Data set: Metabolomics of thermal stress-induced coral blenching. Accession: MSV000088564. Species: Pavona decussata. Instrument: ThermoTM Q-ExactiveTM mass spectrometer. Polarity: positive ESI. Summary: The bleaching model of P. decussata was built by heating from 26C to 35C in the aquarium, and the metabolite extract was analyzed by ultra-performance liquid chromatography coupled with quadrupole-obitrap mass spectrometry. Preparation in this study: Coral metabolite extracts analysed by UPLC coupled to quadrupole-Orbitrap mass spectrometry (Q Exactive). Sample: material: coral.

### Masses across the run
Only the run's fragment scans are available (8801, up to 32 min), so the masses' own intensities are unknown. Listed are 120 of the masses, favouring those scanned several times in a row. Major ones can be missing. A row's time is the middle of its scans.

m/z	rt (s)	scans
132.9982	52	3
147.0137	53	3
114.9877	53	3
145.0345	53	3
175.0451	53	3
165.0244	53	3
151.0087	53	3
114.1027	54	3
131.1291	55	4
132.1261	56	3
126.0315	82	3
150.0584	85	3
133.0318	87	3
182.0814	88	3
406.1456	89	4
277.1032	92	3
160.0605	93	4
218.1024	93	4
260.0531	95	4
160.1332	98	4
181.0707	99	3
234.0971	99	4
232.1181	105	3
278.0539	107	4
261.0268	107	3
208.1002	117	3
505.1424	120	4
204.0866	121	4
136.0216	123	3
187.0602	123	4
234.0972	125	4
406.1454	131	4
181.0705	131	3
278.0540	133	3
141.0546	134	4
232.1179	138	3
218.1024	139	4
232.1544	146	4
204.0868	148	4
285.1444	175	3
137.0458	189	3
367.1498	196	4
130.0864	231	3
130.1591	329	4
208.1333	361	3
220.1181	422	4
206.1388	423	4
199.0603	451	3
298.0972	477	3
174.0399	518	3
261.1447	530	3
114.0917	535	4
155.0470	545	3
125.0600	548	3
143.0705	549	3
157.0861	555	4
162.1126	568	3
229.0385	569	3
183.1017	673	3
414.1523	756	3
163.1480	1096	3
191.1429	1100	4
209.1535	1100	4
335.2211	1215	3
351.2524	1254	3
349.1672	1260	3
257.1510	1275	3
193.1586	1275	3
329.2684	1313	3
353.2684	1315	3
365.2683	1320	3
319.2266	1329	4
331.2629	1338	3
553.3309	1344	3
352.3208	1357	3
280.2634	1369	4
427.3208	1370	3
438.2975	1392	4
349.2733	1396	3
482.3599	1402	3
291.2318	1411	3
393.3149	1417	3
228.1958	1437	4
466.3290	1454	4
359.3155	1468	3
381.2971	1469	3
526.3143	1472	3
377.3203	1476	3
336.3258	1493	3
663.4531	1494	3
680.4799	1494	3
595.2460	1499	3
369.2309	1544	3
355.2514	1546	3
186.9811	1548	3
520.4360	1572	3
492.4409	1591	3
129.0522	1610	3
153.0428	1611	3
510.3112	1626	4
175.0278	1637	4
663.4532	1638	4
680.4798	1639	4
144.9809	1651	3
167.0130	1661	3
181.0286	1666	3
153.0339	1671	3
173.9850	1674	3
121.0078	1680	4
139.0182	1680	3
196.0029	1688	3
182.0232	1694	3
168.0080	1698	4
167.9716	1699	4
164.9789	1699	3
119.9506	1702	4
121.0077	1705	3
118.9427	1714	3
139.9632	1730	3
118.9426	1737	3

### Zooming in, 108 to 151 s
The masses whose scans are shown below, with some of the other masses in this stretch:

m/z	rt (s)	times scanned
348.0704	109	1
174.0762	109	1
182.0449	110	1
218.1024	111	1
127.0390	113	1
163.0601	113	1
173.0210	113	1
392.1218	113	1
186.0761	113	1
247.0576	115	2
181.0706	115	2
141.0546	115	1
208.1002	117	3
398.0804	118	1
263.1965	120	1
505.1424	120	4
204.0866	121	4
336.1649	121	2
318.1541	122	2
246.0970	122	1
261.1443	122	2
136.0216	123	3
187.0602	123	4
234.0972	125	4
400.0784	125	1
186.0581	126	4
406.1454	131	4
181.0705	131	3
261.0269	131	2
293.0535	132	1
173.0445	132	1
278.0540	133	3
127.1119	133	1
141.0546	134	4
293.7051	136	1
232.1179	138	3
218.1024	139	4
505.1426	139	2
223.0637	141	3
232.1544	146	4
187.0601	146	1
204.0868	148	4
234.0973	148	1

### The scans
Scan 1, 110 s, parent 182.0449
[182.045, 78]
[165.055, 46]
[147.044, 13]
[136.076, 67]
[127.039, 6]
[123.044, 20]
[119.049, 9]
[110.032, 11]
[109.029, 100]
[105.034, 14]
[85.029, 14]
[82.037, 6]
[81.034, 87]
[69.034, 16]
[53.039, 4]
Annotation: Best ion formula, uncertain: C8H8NO4+.
Assigned peaks: 53.039 = C4H5+; 69.034 = C4H5O+; 81.034 = C5H5O+; 85.029 = C4H5O2+; 105.034 = C7H5O+; 109.029 = C6H5O2+; 123.044 = C7H7O2+; 127.039 = C6H7O3+; 182.045 = precursor

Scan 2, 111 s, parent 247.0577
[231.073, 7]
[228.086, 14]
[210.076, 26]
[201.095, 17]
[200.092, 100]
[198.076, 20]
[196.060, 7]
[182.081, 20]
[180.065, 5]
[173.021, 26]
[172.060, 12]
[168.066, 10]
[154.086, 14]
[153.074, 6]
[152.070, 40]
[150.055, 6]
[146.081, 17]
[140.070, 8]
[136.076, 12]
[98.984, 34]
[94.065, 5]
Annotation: The ion is C6H16O8P+. This scan alone may not settle the call.

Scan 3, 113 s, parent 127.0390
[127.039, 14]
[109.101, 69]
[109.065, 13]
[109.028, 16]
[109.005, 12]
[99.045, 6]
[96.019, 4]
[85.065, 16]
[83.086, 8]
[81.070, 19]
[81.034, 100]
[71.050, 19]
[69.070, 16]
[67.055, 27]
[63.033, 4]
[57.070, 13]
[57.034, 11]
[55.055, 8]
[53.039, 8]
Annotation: Best ion formula, uncertain: C6H7O3+.
Assigned peaks: 53.039 = C4H5+; 55.055 = C4H7+; 57.034 = C3H5O+; 71.050 = C4H7O+; 81.034 = C5H5O+; 99.045 = C5H7O2+; 109.028 = C6H5O2+; 127.039 = precursor

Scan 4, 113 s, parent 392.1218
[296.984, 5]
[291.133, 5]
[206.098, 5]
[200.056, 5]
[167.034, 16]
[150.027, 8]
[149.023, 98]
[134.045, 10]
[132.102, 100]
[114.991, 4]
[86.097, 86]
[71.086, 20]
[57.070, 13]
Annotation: Fragments with one fitting formula: 132.102 C6H14NO2+, 86.097 C5H12N+, 71.086 C5H11+, 57.070 C4H9+. Possible markers: 86.097 (leucine or isoleucine immonium). Tentative formulas, best first: C12H26NO11S+, score 0.11.

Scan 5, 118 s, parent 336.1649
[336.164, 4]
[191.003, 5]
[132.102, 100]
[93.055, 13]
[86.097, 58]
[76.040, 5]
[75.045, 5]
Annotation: Best ion formula, uncertain: C14H26NO8+. This ion alone may not settle the call.
Assigned peaks: 75.045 = C3H7O2+; 76.040 = C2H6NO2+; 86.097 = C5H12N+; 93.055 = C3H9O3+; 132.102 = C6H14NO2+; 336.164 = precursor

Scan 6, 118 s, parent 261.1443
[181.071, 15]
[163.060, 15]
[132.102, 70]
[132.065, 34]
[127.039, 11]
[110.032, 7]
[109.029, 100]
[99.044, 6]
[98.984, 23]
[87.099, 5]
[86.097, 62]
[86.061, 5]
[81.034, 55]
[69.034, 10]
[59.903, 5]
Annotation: Ion C11H21N2O5+, likely [M+H]+ of C11H20N2O5; structure open.
Assigned peaks: 69.034 = C4H5O+; 81.034 = C5H5O+; 86.061 = C4H8NO+; 86.097 = C5H12N+; 99.044 = C5H7O2+; 109.029 = C6H5O2+; 127.039 = C6H7O3+; 132.065 = C5H10NO3+; 132.102 = C6H14NO2+; 163.060 = C6H11O5+

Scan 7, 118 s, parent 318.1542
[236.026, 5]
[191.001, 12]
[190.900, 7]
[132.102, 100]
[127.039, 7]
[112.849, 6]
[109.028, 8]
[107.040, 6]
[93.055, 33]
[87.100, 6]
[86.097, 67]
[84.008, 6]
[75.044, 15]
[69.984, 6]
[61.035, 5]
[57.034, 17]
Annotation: Best ion formula, uncertain: C14H24NO7+. This scan alone may not settle the call.
Assigned peaks: 57.034 = C3H5O+; 75.044 = C3H7O2+; 84.008 = C3H2NO2+; 86.097 = C5H12N+; 93.055 = C3H9O3+; 109.028 = C6H5O2+; 127.039 = C6H7O3+; 132.102 = C6H14NO2+

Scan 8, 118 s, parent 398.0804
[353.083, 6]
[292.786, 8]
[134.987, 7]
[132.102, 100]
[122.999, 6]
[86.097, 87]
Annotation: Fragments with one fitting formula: 132.102 C6H14NO2+, 86.097 C5H12N+. Possible markers: 86.097 (leucine or isoleucine immonium).

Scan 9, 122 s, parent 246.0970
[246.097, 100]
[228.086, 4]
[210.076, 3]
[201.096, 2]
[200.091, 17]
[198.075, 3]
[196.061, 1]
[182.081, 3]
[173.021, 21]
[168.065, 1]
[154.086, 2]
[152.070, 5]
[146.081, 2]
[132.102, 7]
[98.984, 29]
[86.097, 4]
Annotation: Ion C10H16NO6+, likely [M+H]+ of C10H15NO6; structure open.

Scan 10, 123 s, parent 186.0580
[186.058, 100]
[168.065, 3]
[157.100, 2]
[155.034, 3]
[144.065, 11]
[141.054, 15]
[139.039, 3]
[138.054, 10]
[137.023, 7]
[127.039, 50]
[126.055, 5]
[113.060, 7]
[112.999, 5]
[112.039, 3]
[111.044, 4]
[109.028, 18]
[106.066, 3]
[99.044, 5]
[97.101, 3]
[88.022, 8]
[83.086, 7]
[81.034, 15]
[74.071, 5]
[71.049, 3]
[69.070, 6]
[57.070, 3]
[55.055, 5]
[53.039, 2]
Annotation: Neutral losses: CH4S to 138.054. Fragments with one fitting formula: 126.055 C6H8NO2+, 113.060 C6H9O2+, 111.044 C6H7O2+, 109.028 C6H5O2+, 106.066 C7H8N+, 99.044 C5H7O2+, 83.086 C6H11+, 81.034 C5H5O+, 71.049 C4H7O+, 69.070 C5H9+, 57.070 C4H9+, 55.055 C4H7+.

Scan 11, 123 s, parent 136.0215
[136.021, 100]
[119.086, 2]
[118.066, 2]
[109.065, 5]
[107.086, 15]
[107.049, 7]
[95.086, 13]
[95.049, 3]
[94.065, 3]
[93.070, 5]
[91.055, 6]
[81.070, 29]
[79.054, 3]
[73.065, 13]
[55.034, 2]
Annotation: Best ion formula, uncertain: C7H6NS+. This spectrum alone may not be enough to confirm it.

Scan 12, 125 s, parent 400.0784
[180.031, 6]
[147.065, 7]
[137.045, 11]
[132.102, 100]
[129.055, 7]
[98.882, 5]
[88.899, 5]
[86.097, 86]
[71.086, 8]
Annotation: Fragments with one fitting formula: 132.102 C6H14NO2+, 129.055 C6H9O3+, 86.097 C5H12N+, 71.086 C5H11+. Possible markers: 86.097 (leucine or isoleucine immonium).

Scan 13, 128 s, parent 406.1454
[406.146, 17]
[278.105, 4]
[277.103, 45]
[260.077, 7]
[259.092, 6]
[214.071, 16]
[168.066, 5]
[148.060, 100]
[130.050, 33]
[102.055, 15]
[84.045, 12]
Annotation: Tentatively H-gamma-Glu-gamma-Glu-Glu-OH, NC(CCC(=O)NC(CCC(=O)NC(CCC(=O)O)C(=O)O)C(=O)O)C(=O)O (C15H23N3O10, [M+H]+). Likely class: Carboxylic acids and derivatives.
Ranked candidates for C15H23N3O10 [M+H]+: H-gamma-Glu-gamma-Glu-Glu-OH, NC(CCC(=O)NC(CCC(=O)NC(CCC(=O)O)C(=O)O)C(=O)O)C(=O)O 0.56; H-Glu-Glu-Glu-OH, NC(CCC(=O)O)C(=O)NC(CCC(=O)O)C(=O)NC(CCC(=O)O)C(=O)O 0.06; NC(CCC(=O)NC(CCC(=O)O)C(=O)NC(CCC(=O)O)C(=O)O)C(=O)O 0.05; NC(CCC(=O)O)C(=O)NC(CCC(=O)NC(CCC(=O)O)C(=O)O)C(=O)O 0.03; other 0.30
Assigned peaks: 84.045 = C4H6NO+; 102.055 = C4H8NO2+; 130.050 = C5H8NO3+; 148.060 = C5H10NO4+; 168.066 = C8H10NO3+; 214.071 = C9H12NO5+; 259.092 = C10H15N2O6+; 260.077 = C10H14NO7+; 277.103 = C10H17N2O7+; 406.146 = precursor

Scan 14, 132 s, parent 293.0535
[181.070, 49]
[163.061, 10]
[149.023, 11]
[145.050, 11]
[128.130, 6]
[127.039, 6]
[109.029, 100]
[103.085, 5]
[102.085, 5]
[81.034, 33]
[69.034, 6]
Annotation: Tentative formulas, best first: C9H14N2O7P+, score 0.54; C10H14ClN2O6+, score 0.27. If right, neutral C9H13N2O7P, [M+H]+. Under C9H14N2O7P+: assigned ions: 149.023 C8H5O3+, 145.050 C6H9O4+, 127.039 C6H7O3+, 109.029 C6H5O2+, 81.034 C5H5O+, 69.034 C4H5O+.

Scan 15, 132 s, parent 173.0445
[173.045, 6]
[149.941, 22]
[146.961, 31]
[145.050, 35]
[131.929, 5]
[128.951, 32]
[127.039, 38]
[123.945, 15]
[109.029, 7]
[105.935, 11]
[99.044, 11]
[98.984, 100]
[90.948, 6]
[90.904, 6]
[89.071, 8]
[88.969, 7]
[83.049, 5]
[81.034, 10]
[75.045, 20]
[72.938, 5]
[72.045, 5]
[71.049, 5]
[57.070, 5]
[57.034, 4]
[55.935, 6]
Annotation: Best ion formula, uncertain: C7H9O5+. This spectrum alone may not be enough to confirm it. Much of the strong signal is not assigned to this ion.

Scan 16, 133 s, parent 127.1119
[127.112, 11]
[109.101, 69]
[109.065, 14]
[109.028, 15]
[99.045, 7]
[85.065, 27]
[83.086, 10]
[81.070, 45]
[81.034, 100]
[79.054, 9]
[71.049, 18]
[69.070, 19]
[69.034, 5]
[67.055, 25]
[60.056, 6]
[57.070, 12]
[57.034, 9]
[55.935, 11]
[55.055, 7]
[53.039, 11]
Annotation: Ion C8H15O+, likely [M+H]+ of C8H14O; structure open.
Assigned peaks: 53.039 = C4H5+; 55.055 = C4H7+; 57.034 = C3H5O+; 57.070 = C4H9+; 67.055 = C5H7+; 69.034 = C4H5O+; 69.070 = C5H9+; 71.049 = C4H7O+; 79.054 = C6H7+; 81.070 = C6H9+; 83.086 = C6H11+; 85.065 = C5H9O+; 109.101 = C8H13+; 127.112 = precursor

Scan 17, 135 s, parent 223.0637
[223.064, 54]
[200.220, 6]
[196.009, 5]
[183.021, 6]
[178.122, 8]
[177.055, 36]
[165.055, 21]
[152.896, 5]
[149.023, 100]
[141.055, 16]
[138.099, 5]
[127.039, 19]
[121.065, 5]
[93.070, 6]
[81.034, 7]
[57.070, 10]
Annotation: Probably not a sample metabolite as such: calcium adduct ion, CaC10H15O3+. This scan alone may not settle the call.

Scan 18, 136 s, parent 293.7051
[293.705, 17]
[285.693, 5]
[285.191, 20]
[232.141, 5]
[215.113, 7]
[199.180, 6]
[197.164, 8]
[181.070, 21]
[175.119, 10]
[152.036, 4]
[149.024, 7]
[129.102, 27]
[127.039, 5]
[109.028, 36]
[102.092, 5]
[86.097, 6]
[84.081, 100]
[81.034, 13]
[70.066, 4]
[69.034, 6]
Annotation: Fragments with one fitting formula: 86.097 C5H12N+, 84.081 C5H10N+, 81.034 C5H5O+, 69.034 C4H5O+. Possible markers: 84.081 (lysine or pipecolate immonium).

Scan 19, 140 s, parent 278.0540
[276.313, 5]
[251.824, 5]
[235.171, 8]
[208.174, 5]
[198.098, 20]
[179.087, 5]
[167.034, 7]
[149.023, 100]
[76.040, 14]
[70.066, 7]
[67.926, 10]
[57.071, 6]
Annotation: Neutral losses: SO3 to 198.098. Fragments with one fitting formula: 76.040 C2H6NO2+, 70.066 C4H8N+, 57.071 C4H9+. Tentative formulas, best first: C9H13ClN3O5+, score 0.33.

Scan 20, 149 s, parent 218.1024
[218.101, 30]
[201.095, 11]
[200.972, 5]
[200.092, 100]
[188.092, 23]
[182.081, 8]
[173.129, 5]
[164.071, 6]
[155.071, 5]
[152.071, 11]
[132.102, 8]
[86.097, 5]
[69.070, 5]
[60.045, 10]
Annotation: Ion C9H16NO5+, likely [M+H]+ of C9H15NO5; structure open.
Assigned peaks: 60.045 = C2H6NO+; 69.070 = C5H9+; 86.097 = C5H12N+; 132.102 = C6H14NO2+; 152.071 = C8H10NO2+; 155.071 = C8H11O3+; 164.071 = C9H10NO2+; 182.081 = C9H12NO3+; 188.092 = C8H14NO4+; 200.092 = C9H14NO4+; 218.101 = precursor

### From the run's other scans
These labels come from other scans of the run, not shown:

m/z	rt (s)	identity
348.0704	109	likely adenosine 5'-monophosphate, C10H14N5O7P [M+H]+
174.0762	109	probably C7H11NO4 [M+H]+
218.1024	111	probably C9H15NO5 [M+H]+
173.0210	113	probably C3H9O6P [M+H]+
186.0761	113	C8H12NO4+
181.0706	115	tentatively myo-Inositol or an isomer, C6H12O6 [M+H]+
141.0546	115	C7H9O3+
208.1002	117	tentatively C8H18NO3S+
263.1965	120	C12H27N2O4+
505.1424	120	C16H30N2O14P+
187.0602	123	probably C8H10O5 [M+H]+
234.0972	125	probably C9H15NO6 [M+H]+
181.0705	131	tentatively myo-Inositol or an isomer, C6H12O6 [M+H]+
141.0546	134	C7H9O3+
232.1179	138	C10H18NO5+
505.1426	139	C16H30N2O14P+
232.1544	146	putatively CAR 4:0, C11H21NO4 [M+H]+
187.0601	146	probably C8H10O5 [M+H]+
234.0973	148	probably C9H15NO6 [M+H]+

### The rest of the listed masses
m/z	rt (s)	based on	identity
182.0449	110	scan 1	tentatively C8H8NO4+
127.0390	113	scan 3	tentatively C6H7O3+
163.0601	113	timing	probably [M+H-H2O]+ of the molecule that gives 181.0706 (tentatively myo-Inositol or an isomer)
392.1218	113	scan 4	unknown
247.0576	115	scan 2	probably C6H16O8P+
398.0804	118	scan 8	unknown
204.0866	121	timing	probably [M+NH4]+ of the molecule that gives 187.0602 (C8H10O5)
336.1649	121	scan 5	tentatively C14H26NO8+
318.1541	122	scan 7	tentatively C14H24NO7+
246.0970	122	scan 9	probably C10H15NO6 [M+H]+
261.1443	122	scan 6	probably C11H20N2O5 [M+H]+
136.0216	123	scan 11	tentatively C7H6NS+
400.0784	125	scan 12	unknown
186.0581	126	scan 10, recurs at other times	unknown (perhaps background, or a peak's tail)
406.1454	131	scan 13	tentatively H-gamma-Glu-gamma-Glu-Glu-OH, C15H23N3O10 [M+H]+
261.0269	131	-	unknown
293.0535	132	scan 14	unknown
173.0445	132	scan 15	tentatively C7H9O5+ (the spectrum may be mixed)
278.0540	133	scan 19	unknown
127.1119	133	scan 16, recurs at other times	probably C8H14O [M+H]+ (perhaps background, or a peak's tail)
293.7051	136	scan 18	unknown
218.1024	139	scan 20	probably C9H15NO5 [M+H]+
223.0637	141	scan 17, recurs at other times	probably a calcium adduct ion (perhaps background, or a peak's tail)
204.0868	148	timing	probably [M+NH4]+ of the molecule that gives 187.0601 (C8H10O5)

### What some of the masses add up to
- At 115 s, 2 masses probably come from one molecule, tentatively myo-Inositol or an isomer (C6H12O6): 181.0706 [M+H]+ and 163.0601 [M+H-H2O]+.
- At 123 s, 2 masses probably come from one molecule, C8H10O5: 187.0602 [M+H]+ and 204.0866 [M+NH4]+.
- At 146 s, 2 masses probably come from one molecule, C8H10O5: 187.0601 [M+H]+ and 204.0868 [M+NH4]+.